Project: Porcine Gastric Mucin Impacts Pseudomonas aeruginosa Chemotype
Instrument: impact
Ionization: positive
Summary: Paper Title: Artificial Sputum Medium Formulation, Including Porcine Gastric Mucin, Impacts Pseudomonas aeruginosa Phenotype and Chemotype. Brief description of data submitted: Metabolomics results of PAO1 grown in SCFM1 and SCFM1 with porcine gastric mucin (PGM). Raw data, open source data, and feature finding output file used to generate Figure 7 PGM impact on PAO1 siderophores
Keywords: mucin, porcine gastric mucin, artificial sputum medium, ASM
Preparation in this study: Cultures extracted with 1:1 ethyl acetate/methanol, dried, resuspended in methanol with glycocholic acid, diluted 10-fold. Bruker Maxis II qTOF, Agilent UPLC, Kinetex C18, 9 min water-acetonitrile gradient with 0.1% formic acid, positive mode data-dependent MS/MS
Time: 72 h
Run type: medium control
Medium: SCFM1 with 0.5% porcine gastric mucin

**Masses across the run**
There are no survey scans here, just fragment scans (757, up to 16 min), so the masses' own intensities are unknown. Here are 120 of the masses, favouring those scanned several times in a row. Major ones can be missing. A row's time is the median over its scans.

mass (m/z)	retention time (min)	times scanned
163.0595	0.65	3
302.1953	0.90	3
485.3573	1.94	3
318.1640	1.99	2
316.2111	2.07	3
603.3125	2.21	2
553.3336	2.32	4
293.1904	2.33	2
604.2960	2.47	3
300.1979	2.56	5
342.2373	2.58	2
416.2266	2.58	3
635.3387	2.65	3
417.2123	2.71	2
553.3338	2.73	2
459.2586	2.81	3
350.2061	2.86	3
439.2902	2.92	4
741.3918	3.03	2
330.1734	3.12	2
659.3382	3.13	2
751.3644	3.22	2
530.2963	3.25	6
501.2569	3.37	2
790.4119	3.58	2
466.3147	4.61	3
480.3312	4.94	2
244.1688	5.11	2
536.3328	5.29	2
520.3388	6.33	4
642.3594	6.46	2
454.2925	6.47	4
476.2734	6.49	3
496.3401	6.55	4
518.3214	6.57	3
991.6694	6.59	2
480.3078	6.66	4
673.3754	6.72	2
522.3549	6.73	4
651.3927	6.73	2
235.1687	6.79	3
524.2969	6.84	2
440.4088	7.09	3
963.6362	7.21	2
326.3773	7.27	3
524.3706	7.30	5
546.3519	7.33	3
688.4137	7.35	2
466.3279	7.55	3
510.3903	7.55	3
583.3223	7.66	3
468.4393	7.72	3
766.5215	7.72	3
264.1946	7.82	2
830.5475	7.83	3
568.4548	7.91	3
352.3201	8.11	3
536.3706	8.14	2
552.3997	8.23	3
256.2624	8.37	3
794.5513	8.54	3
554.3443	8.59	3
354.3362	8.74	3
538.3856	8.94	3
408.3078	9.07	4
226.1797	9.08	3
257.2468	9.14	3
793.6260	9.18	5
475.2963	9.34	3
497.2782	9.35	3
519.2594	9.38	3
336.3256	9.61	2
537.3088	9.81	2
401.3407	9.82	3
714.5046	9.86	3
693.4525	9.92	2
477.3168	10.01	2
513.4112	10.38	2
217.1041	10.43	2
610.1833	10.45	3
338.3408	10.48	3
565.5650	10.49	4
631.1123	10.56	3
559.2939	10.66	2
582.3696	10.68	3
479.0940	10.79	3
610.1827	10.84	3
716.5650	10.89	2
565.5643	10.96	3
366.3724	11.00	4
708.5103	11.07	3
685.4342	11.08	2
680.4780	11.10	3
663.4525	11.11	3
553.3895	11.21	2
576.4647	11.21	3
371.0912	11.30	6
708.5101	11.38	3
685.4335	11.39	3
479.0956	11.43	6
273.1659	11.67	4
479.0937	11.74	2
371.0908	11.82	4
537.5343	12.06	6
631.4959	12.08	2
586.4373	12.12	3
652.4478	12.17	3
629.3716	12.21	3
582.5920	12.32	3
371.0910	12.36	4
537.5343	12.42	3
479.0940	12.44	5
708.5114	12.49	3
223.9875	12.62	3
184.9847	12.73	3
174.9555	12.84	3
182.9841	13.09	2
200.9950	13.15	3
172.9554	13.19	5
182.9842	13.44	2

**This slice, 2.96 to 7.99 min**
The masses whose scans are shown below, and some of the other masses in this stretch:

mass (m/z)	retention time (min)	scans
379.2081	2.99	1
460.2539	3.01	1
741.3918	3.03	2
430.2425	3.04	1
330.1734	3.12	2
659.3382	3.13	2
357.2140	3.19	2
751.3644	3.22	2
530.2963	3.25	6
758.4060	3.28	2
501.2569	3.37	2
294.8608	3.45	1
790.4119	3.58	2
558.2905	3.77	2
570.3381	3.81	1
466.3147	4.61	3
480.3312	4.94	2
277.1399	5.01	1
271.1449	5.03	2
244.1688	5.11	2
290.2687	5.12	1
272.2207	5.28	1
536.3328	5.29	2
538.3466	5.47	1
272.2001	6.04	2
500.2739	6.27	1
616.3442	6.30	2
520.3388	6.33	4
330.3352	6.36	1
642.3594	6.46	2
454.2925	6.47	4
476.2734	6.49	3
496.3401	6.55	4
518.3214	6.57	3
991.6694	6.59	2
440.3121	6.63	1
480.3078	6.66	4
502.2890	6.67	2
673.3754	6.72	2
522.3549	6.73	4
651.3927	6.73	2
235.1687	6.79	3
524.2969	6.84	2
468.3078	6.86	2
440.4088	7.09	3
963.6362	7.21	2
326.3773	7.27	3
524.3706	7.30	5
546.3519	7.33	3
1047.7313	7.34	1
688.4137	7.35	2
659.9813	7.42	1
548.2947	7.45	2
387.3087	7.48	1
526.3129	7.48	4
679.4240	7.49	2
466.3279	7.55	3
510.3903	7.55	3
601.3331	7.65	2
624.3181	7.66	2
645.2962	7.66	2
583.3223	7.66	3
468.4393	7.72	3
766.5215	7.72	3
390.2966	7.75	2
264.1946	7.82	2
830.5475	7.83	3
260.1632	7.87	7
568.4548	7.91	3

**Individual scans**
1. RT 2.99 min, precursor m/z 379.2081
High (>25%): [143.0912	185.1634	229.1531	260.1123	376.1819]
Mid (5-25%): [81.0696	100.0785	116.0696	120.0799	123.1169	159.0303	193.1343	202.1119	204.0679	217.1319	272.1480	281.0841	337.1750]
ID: Fragments with one fitting formula: 143.0912 C5H11N4O+, 123.1169 C9H15+, 120.0799 C8H10N+, 116.0696 C5H10NO2+, 81.0696 C6H9+. Often a marker: 120.0799 (phenylalanine immonium); isomers are possible.

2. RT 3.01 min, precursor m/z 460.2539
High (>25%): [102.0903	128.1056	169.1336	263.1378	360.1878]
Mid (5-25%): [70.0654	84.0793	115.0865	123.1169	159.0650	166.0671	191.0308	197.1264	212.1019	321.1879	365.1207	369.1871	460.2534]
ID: Fragments with one fitting formula: 169.1336 C9H17N2O+, 123.1169 C9H15+, 115.0865 C5H11N2O+, 84.0793 C5H10N+, 70.0654 C4H8N+.

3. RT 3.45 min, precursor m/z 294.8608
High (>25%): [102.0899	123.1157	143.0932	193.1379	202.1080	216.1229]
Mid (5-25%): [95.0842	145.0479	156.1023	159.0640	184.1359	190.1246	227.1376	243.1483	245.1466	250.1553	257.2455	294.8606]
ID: Unassigned.

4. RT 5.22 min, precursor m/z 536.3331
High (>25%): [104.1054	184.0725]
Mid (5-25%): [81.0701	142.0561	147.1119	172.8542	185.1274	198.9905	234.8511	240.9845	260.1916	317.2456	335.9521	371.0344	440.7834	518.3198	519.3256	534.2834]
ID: Likely formula C26H50NO8P ([M+H]+, ion C26H51NO8P+). Estimated probability 0.78.
Peaks:
- 518.3198 = C26H49NO7P+
- 184.0725 = C5H15NO4P+
- 104.1054 = C5H14NO+
- 81.0701 = C6H9+

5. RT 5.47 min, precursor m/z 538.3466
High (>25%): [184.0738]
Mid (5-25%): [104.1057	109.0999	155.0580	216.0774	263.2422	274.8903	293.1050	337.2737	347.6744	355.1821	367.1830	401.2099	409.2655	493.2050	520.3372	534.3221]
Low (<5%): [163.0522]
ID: Mass differences fit H2O to 520.3372. Ranked ion formulas (unconfirmed): C28H48N3O7+, score 0.54. If right, neutral C28H47N3O7, [M+H]+. Assuming C28H48N3O7+: fragments: 520.3372 C28H46N3O6+, 409.2655 C22H37N2O5+, 367.1830 C18H27N2O6+, 355.1821 C17H27N2O6+, 337.2737 C21H37O3+, 163.0522 C13H7+, 109.0999 C8H13+, 104.1057 C5H14NO+.

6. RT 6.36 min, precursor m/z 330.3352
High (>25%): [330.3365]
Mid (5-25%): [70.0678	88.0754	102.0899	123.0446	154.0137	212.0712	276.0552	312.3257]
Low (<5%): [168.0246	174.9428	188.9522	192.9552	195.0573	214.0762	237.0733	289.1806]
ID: Ion formula probably C20H44NO2+.

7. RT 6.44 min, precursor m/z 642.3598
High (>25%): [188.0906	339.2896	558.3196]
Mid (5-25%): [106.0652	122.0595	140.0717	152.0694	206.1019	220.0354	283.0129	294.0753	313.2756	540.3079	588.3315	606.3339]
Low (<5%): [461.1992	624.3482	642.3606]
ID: Mass differences fit 2 H2O to 606.3339. Fragments with one fitting formula: 106.0652 C7H8N+.

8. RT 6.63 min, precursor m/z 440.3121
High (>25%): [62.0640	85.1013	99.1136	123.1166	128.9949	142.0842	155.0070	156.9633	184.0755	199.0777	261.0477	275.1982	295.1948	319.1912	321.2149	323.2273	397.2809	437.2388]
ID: Fragments with one fitting formula: 123.1166 C9H15+, 85.1013 C6H13+.

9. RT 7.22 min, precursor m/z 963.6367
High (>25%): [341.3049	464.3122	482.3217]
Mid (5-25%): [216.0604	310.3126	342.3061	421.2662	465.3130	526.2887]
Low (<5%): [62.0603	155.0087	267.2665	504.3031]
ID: Composition C46H97N2O14P2+; not identified further. Estimated probability 0.95. Likely class: Glycerophospholipids.
Peaks:
- 216.0604 = C5H15NO6P+

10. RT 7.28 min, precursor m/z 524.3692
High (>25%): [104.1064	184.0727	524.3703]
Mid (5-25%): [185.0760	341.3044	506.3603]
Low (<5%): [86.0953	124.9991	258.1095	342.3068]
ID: LPC 18:0, C26H54NO7P, [M+H]+; lysophosphatidylcholine by its class-specific fragments.
Peaks:
- 524.3703 = precursor
- 506.3603 = C26H53NO6P+
- 341.3044 = C21H41O3+
- 184.0727 = C5H15NO4P+
- 104.1064 = C5H14NO+

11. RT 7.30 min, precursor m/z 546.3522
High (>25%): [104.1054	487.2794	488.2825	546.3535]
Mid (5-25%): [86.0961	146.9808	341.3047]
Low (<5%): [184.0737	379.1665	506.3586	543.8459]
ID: Appears at about the same time as scan 10, and the two masses fit one molecule, C26H54NO7P, as [M+H]+ there and [M+Na]+ here. Lipid LPC 18:0 (C26H54NO7P, [M+Na]+), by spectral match.
Peaks:
- 546.3535 = precursor
- 487.2794 = C23H45NaO7P+
- 341.3047 = C21H41O3+
- 146.9808 = C2H5NaO4P+
- 104.1054 = C5H14NO+
- 86.0961 = C5H12N+

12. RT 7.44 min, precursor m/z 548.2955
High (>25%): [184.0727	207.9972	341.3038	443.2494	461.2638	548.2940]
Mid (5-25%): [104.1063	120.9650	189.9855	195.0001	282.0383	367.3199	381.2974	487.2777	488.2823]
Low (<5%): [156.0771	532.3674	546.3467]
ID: Likely the lipid LPS 18:0 (C24H48NO9P, [M+Na]+). Estimated probability 0.89.
Peaks:
- 548.2940 = precursor
- 487.2777 = C23H45NaO7P+
- 443.2494 = C21H41NaO6P+
- 367.3199 = C23H43O3+
- 341.3038 = C21H41O3+
- 207.9972 = C3H8NNaO6P+
- 189.9855 = C3H6NNaO5P+
- 104.1063 = C5H14NO+

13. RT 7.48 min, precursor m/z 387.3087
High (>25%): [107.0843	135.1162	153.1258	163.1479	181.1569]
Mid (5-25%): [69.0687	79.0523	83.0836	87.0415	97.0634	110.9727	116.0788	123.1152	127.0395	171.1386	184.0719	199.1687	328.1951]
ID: Likely formula C22H42O5 ([M+H]+, ion C22H43O5+). Estimated probability 0.94.
Possible structures for C22H42O5 [M+H]+ (probability):
- 18% 3-(10-hydroxydecanoyloxy)dodecanoic acid, CCCCCCCCCC(CC(=O)O)OC(=O)CCCCCCCCCO
- 16% 3-hydroxydecanoyl 3-hydroxydodecanoate, CCCCCCCCCC(O)CC(=O)OC(=O)CC(O)CCCCCCC
- 66% none of these
Peaks:
- 199.1687 = C12H23O2+
- 181.1569 = C12H21O+
- 163.1479 = C12H19+
- 153.1258 = C10H17O+
- 135.1162 = C10H15+
- 127.0395 = C6H7O3+
- 123.1152 = C9H15+
- 107.0843 = C8H11+
- 97.0634 = C6H9O+
- 69.0687 = C5H9+

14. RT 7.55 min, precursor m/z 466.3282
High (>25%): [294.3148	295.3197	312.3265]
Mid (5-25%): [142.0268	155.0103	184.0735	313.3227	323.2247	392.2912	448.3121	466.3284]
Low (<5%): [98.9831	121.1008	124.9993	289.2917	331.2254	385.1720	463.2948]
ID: Likely formula C23H48NO6P ([M+H]+, ion C23H49NO6P+). Estimated probability 0.95.
Possible structures for C23H48NO6P [M+H]+ (probability):
- 9% CCCCCCCCC=CCCCCCCCCNCCOP(=O)(O)OCC(O)CO (in silico)
- 91% none of these
Peaks:
- 466.3284 = precursor
- 392.2912 = C20H43NO4P+
- 312.3265 = C20H42NO+
- 294.3148 = C20H40N+
- 155.0103 = C3H8O5P+
- 124.9993 = C2H6O4P+

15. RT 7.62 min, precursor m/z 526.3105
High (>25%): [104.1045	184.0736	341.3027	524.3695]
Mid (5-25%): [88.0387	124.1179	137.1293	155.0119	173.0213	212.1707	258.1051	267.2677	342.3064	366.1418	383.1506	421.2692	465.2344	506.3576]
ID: Elutes with scan 12, and together they fit one molecule, C24H48NO9P, as [M+Na]+ there and [M+H]+ here. A weak lead: LPS 18:0, C24H48NO9P, [M+H]+. Estimated probability 0.55.
Peaks:
- 421.2692 = C21H42O6P+
- 341.3027 = C21H41O3+
- 267.2677 = C18H35O+
- 88.0387 = C3H6NO2+

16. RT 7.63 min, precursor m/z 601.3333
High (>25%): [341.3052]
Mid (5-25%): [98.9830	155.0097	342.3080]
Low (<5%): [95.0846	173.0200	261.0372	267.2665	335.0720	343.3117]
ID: Likely the lipid LPI 18:0 (C27H53O12P, [M+H]+). Estimated probability 0.78.
Peaks:
- 341.3052 = C21H41O3+
- 155.0097 = C3H8O5P+
- 98.9830 = H4O4P+

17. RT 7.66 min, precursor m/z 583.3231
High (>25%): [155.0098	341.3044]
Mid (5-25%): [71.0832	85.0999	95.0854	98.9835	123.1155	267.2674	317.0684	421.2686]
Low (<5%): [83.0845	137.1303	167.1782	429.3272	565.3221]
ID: Elutes with scan 16, and together they fit one molecule, C27H53O12P, as [M+H]+ there and [M+H-H2O]+ here. Likely the lipid LPI 18:0 (C27H53O12P, [M+H-H2O]+). Estimated probability 0.76.
Peaks:
- 421.2686 = C21H42O6P+
- 341.3044 = C21H41O3+
- 267.2674 = C18H35O+
- 155.0098 = C3H8O5P+
- 123.1155 = C9H15+
- 98.9835 = H4O4P+
- 95.0854 = C7H11+
- 85.0999 = C6H13+

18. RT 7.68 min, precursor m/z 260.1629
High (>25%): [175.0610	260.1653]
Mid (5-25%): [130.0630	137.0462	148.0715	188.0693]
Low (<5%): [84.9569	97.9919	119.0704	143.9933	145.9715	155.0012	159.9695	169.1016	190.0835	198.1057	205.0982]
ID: Likely formula C16H21NO2 ([M+H]+, ion C16H22NO2+). Estimated probability 0.76.
Possible structures for C16H21NO2 [M+H]+ (probability):
- 32% 2-heptyl-3-hydroxy-4(1H)-Quinolone, CCCCCCCc1nc2ccccc2c(O)c1O
- 68% none of these
Peaks:
- 260.1653 = precursor
- 188.0693 = C11H10NO2+
- 175.0610 = C10H9NO2+•

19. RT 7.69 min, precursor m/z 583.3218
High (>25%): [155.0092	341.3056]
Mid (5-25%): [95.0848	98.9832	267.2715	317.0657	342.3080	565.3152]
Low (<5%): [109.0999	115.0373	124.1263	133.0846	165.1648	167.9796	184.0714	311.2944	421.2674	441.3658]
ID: Appears at about the same time as scan 16, and together they fit one molecule, C27H53O12P, as [M+H]+ there and [M+H-H2O]+ here. Likely the lipid LPI 18:0 (C27H53O12P, [M+H-H2O]+). Estimated probability 0.75.
Peaks:
- 421.2674 = C21H42O6P+
- 341.3056 = C21H41O3+
- 155.0092 = C3H8O5P+
- 133.0846 = C6H13O3+
- 115.0373 = C5H7O3+
- 109.0999 = C8H13+
- 98.9832 = H4O4P+
- 95.0848 = C7H11+

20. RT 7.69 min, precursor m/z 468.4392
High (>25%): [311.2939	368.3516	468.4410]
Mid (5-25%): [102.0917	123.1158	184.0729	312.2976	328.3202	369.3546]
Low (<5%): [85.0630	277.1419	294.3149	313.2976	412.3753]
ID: Tentatively CCCCCCCCCCCCCCCCCC(=O)OCCN1C(C)(C)CC(O)CC1(C)C or a related isomer (C29H57NO3, [M+H]+). Estimated probability 0.62.
Peaks:
- 468.4410 = precursor
- 368.3516 = C23H46NO2+
- 328.3202 = C20H42NO2+
- 311.2939 = C20H39O2+
- 123.1158 = C9H15+
- 102.0917 = C5H12NO+

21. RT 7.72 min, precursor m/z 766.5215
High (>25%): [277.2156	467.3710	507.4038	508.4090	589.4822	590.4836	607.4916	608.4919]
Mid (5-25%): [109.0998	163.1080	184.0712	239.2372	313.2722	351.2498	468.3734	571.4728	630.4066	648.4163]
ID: A weak lead: PE 34:1;O3, C39H76NO11P, [M+H]+. Estimated probability 0.57.
Peaks:
- 648.4163 = C33H63NO9P+
- 608.4919 = C37H69O4P+•
- 607.4916 = C37H67O6+
- 589.4822 = C37H65O5+
- 571.4728 = C37H63O4+
- 507.4038 = C31H55O5+
- 467.3710 = C28H51O5+
- 351.2498 = C21H35O4+
- 313.2722 = C19H37O3+
- 277.2156 = C18H29O2+
- 239.2372 = C16H31O+
- 184.0712 = C5H15NO4P+
- 109.0998 = C8H13+

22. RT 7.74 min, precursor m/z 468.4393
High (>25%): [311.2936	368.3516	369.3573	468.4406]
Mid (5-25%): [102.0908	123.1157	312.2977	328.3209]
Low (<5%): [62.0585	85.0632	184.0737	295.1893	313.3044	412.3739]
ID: Tentatively CCCCCCCCCCCCCCCCCC(=O)OCCN1C(C)(C)CC(O)CC1(C)C or a related isomer (C29H57NO3, [M+H]+). Estimated probability 0.62.
Peaks:
- 468.4406 = precursor
- 368.3516 = C23H46NO2+
- 328.3209 = C20H42NO2+
- 311.2936 = C20H39O2+
- 123.1157 = C9H15+
- 102.0908 = C5H12NO+

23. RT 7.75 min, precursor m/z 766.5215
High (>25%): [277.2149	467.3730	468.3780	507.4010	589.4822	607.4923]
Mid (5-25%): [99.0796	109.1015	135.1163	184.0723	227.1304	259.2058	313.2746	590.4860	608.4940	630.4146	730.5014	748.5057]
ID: Fragments with one fitting formula: 135.1163 C10H15+, 109.1015 C8H13+.

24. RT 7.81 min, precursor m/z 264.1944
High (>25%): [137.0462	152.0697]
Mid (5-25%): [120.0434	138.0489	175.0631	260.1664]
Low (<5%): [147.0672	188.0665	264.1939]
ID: Likely formula C16H25NO2 ([M+H]+, ion C16H26NO2+). Estimated probability 0.94. Likely class: Benzene and substituted derivatives.
Peaks:
- 264.1939 = precursor
- 152.0697 = C8H10NO2+
- 137.0462 = C7H7NO2+•
- 120.0434 = C7H6NO+

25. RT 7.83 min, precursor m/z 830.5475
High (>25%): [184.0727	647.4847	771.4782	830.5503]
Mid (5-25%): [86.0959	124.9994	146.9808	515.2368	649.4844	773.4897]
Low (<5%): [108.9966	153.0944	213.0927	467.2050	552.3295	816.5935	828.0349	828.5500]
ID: Likely the lipid PC 34:1;O3 (C42H82NO11P, [M+Na]+). A better scan would help confirm this. Estimated probability 0.76.
Peaks:
- 830.5503 = precursor
- 773.4897 = C39H75NaO11P+
- 771.4782 = C39H73NaO11P+
- 515.2368 = C23H41NaO9P+
- 146.9808 = C2H5NaO4P+
- 86.0959 = C5H12N+

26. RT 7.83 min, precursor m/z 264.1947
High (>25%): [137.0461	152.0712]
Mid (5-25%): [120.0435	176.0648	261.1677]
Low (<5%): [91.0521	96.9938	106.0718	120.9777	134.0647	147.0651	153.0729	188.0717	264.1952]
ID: Ion formula probably C16H26NO2+. A better scan would help confirm this. Estimated probability 0.78.
Peaks:
- 264.1952 = precursor
- 137.0461 = C7H7NO2+•
- 120.0435 = C7H6NO+

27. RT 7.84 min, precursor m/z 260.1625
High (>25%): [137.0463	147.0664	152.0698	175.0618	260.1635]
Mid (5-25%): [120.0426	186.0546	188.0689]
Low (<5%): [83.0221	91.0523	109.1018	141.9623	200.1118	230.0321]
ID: [M+H]+ of C16H21NO2; best candidate, uncertain: 2-heptyl-3-hydroxy-4(1H)-Quinolone, CCCCCCCc1nc2ccccc2c(O)c1O. Estimated probability 0.54. Likely class: Quinolines and derivatives.
Possible structures for C16H21NO2 [M+H]+ (probability):
- 54% 2-heptyl-3-hydroxy-4(1H)-Quinolone, CCCCCCCc1nc2ccccc2c(O)c1O
- 12% 2-heptan-2-yl-3-hydroxy-1H-quinolin-4-one, CCCCCC(C)c1[nH]c2ccccc2c(=O)c1O
- 34% none of these
Peaks:
- 260.1635 = precursor
- 188.0689 = C11H10NO2+
- 175.0618 = C10H9NO2+•
- 152.0698 = C8H10NO2+
- 147.0664 = C9H9NO+•
- 137.0463 = C7H7NO2+•
- 120.0426 = C7H6NO+
- 109.1018 = C8H13+

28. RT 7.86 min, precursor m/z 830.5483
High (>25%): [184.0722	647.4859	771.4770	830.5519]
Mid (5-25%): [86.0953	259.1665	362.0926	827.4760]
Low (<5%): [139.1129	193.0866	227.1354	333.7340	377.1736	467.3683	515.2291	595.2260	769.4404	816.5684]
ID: Likely the lipid PC 34:1;O3 (C42H82NO11P, [M+Na]+). A better scan would help confirm this. Estimated probability 0.76.
Peaks:
- 830.5519 = precursor
- 771.4770 = C39H73NaO11P+
- 86.0953 = C5H12N+

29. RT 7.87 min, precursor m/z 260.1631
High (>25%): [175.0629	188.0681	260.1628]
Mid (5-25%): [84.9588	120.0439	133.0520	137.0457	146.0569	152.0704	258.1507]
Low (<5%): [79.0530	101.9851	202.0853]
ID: [M+H]+ of C16H21NO2; best candidate, uncertain: 2-heptyl-3-hydroxy-4(1H)-Quinolone, CCCCCCCc1nc2ccccc2c(O)c1O. Estimated probability 0.53. Likely class: Quinolines and derivatives.
Possible structures for C16H21NO2 [M+H]+ (probability):
- 53% 2-heptyl-3-hydroxy-4(1H)-Quinolone, CCCCCCCc1nc2ccccc2c(O)c1O
- 12% 2-heptan-2-yl-3-hydroxy-1H-quinolin-4-one, CCCCCC(C)c1[nH]c2ccccc2c(=O)c1O
- 35% none of these
Peaks:
- 260.1628 = precursor
- 202.0853 = C12H12NO2+
- 175.0629 = C10H9NO2+•
- 152.0704 = C8H10NO2+
- 137.0457 = C7H7NO2+•
- 133.0520 = C8H7NO+•
- 120.0439 = C7H6NO+
- 79.0530 = C6H7+

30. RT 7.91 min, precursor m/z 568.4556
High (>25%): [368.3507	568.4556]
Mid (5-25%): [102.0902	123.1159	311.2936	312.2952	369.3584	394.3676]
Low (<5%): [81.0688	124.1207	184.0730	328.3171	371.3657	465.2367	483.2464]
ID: Likely formula C33H61NO6 ([M+H]+, ion C33H62NO6+). Estimated probability 0.83.
Possible structures for C33H61NO6 [M+H]+ (probability):
- 21% CCCCCCCCCCCCCCCCCC(=O)OCCN1C(C)(C)CC(OC(=O)CCC(=O)O)CC1(C)C (in silico)
- 79% none of these
Peaks:
- 568.4556 = precursor
- 394.3676 = C25H48NO2+
- 368.3507 = C23H46NO2+
- 311.2936 = C20H39O2+
- 123.1159 = C9H15+
- 102.0902 = C5H12NO+

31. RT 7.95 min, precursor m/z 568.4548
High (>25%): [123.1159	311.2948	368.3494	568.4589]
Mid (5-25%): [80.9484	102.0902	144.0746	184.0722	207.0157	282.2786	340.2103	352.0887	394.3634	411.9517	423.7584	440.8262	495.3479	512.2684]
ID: Likely formula C33H61NO6 ([M+H]+, ion C33H62NO6+). A better scan would help confirm this. Estimated probability 0.79.
Possible structures for C33H61NO6 [M+H]+ (probability):
- 15% CCCCCCCCCCCCCCCCCC(=O)OCCN1C(C)(C)CC(OC(=O)CCC(=O)O)CC1(C)C (in silico)
- 85% none of these
Peaks:
- 568.4589 = precursor
- 394.3634 = C25H48NO2+
- 368.3494 = C23H46NO2+
- 340.2103 = C18H30NO5+
- 311.2948 = C20H39O2+
- 282.2786 = C18H36NO+
- 123.1159 = C9H15+
- 102.0902 = C5H12NO+

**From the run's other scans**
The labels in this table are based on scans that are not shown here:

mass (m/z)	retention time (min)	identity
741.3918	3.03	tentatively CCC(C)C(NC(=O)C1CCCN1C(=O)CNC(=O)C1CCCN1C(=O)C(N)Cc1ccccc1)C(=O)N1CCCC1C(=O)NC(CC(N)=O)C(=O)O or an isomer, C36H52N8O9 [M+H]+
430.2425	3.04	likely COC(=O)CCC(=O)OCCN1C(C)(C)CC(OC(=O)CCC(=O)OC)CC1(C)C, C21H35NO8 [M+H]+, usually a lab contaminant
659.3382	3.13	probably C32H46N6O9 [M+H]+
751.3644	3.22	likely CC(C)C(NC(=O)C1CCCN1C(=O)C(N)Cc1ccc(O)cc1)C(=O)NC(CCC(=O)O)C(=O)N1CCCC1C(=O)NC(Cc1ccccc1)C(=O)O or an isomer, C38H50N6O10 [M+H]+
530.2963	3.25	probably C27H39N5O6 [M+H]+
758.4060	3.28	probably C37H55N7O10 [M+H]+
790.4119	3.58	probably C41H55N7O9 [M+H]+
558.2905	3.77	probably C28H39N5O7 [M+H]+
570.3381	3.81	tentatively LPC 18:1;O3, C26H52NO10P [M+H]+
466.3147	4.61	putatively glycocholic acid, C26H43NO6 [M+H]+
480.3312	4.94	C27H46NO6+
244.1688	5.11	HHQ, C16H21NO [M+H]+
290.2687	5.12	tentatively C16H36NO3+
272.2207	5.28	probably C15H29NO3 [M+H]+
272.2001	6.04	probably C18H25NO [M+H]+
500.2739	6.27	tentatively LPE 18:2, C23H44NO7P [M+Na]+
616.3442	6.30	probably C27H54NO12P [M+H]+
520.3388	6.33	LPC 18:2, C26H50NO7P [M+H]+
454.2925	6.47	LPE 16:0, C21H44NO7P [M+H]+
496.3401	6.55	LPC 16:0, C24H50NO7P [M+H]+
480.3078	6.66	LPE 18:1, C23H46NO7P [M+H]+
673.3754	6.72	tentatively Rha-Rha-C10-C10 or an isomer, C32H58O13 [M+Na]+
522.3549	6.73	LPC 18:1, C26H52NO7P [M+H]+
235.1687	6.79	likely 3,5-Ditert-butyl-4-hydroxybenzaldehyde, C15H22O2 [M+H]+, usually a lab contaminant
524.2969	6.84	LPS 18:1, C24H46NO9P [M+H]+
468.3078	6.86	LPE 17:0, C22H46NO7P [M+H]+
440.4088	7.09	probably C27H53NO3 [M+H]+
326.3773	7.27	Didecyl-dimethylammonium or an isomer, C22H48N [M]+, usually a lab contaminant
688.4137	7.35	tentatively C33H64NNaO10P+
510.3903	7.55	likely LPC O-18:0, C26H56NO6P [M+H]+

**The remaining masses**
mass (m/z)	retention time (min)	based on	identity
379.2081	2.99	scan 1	not assigned
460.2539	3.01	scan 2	not assigned
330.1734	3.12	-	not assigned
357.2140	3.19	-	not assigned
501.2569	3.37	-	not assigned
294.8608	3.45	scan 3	not assigned
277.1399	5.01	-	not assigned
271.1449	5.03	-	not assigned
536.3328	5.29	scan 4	probably C26H50NO8P [M+H]+
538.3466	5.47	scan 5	not assigned
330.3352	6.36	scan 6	tentatively C20H44NO2+
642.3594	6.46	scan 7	not assigned
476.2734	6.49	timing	probably [M+Na]+ of the molecule that gives 454.2925 (LPE 16:0)
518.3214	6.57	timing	probably [M+Na]+ of the molecule that gives 496.3401 (LPC 16:0)
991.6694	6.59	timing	probably [2M+H]+ of the molecule that gives 496.3401 (LPC 16:0)
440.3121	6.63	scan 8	not assigned
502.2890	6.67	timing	probably [M+Na]+ of the molecule that gives 480.3078 (LPE 18:1)
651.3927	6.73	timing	probably [M+H]+ of the molecule that gives 673.3754 (tentatively Rha-Rha-C10-C10 or an isomer)
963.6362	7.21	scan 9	C46H97N2O14P2+
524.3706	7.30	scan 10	LPC 18:0, C26H54NO7P [M+H]+
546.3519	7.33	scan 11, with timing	probably [M+Na]+ of the molecule that gives 524.3706 (LPC 18:0)
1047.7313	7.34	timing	probably [2M+H]+ of the molecule that gives 524.3706 (LPC 18:0)
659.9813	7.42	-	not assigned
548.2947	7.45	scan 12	likely LPS 18:0, C24H48NO9P [M+Na]+
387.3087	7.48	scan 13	probably C22H42O5 [M+H]+
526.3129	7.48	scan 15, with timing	probably [M+H]+ of the molecule that gives 548.2947 (likely LPS 18:0)
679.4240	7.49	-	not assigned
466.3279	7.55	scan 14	probably C23H48NO6P [M+H]+
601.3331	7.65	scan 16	likely LPI 18:0, C27H53O12P [M+H]+
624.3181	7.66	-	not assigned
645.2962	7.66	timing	probably [M+2Na-H]+ of the molecule that gives 601.3331 (likely LPI 18:0)
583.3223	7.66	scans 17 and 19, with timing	probably [M+H-H2O]+ of the molecule that gives 601.3331 (likely LPI 18:0)
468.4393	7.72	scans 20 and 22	tentatively CCCCCCCCCCCCCCCCCC(=O)OCCN1C(C)(C)CC(O)CC1(C)C or an isomer, C29H57NO3 [M+H]+, usually a lab contaminant
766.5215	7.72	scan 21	tentatively PE 34:1;O3, C39H76NO11P [M+H]+
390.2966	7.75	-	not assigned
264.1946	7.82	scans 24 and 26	probably C16H25NO2 [M+H]+
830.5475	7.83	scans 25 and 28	likely PC 34:1;O3, C42H82NO11P [M+Na]+
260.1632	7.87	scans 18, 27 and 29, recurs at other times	tentatively 2-heptyl-3-hydroxy-4(1H)-Quinolone, C16H21NO2 [M+H]+ (perhaps background, or a peak's tail)
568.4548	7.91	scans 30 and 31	probably C33H61NO6 [M+H]+

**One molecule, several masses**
- At 6.47 min, 2 masses probably come from one molecule, LPE 16:0 (C21H44NO7P): 454.2925 [M+H]+ and 476.2734 [M+Na]+.
- At 6.55 min, 3 masses probably come from one molecule, LPC 16:0 (C24H50NO7P): 496.3401 [M+H]+, 518.3214 [M+Na]+ and 991.6694 [2M+H]+.
- At 6.66 min, 2 masses probably come from one molecule, LPE 18:1 (C23H46NO7P): 480.3078 [M+H]+ and 502.2890 [M+Na]+.
- At 6.72 min, 2 masses probably come from one molecule, tentatively Rha-Rha-C10-C10 or an isomer (C32H58O13): 673.3754 [M+Na]+ and 651.3927 [M+H]+.
- At 7.30 min, 3 masses probably come from one molecule, LPC 18:0 (C26H54NO7P): 524.3706 [M+H]+, 546.3519 [M+Na]+ and 1047.7313 [2M+H]+.
- At 7.45 min, 2 masses probably come from one molecule, likely LPS 18:0 (C24H48NO9P): 548.2947 [M+Na]+ and 526.3129 [M+H]+.
- At 7.65 min, 3 masses probably come from one molecule, likely LPI 18:0 (C27H53O12P): 601.3331 [M+H]+, 583.3223 [M+H-H2O]+ and 645.2962 [M+2Na-H]+.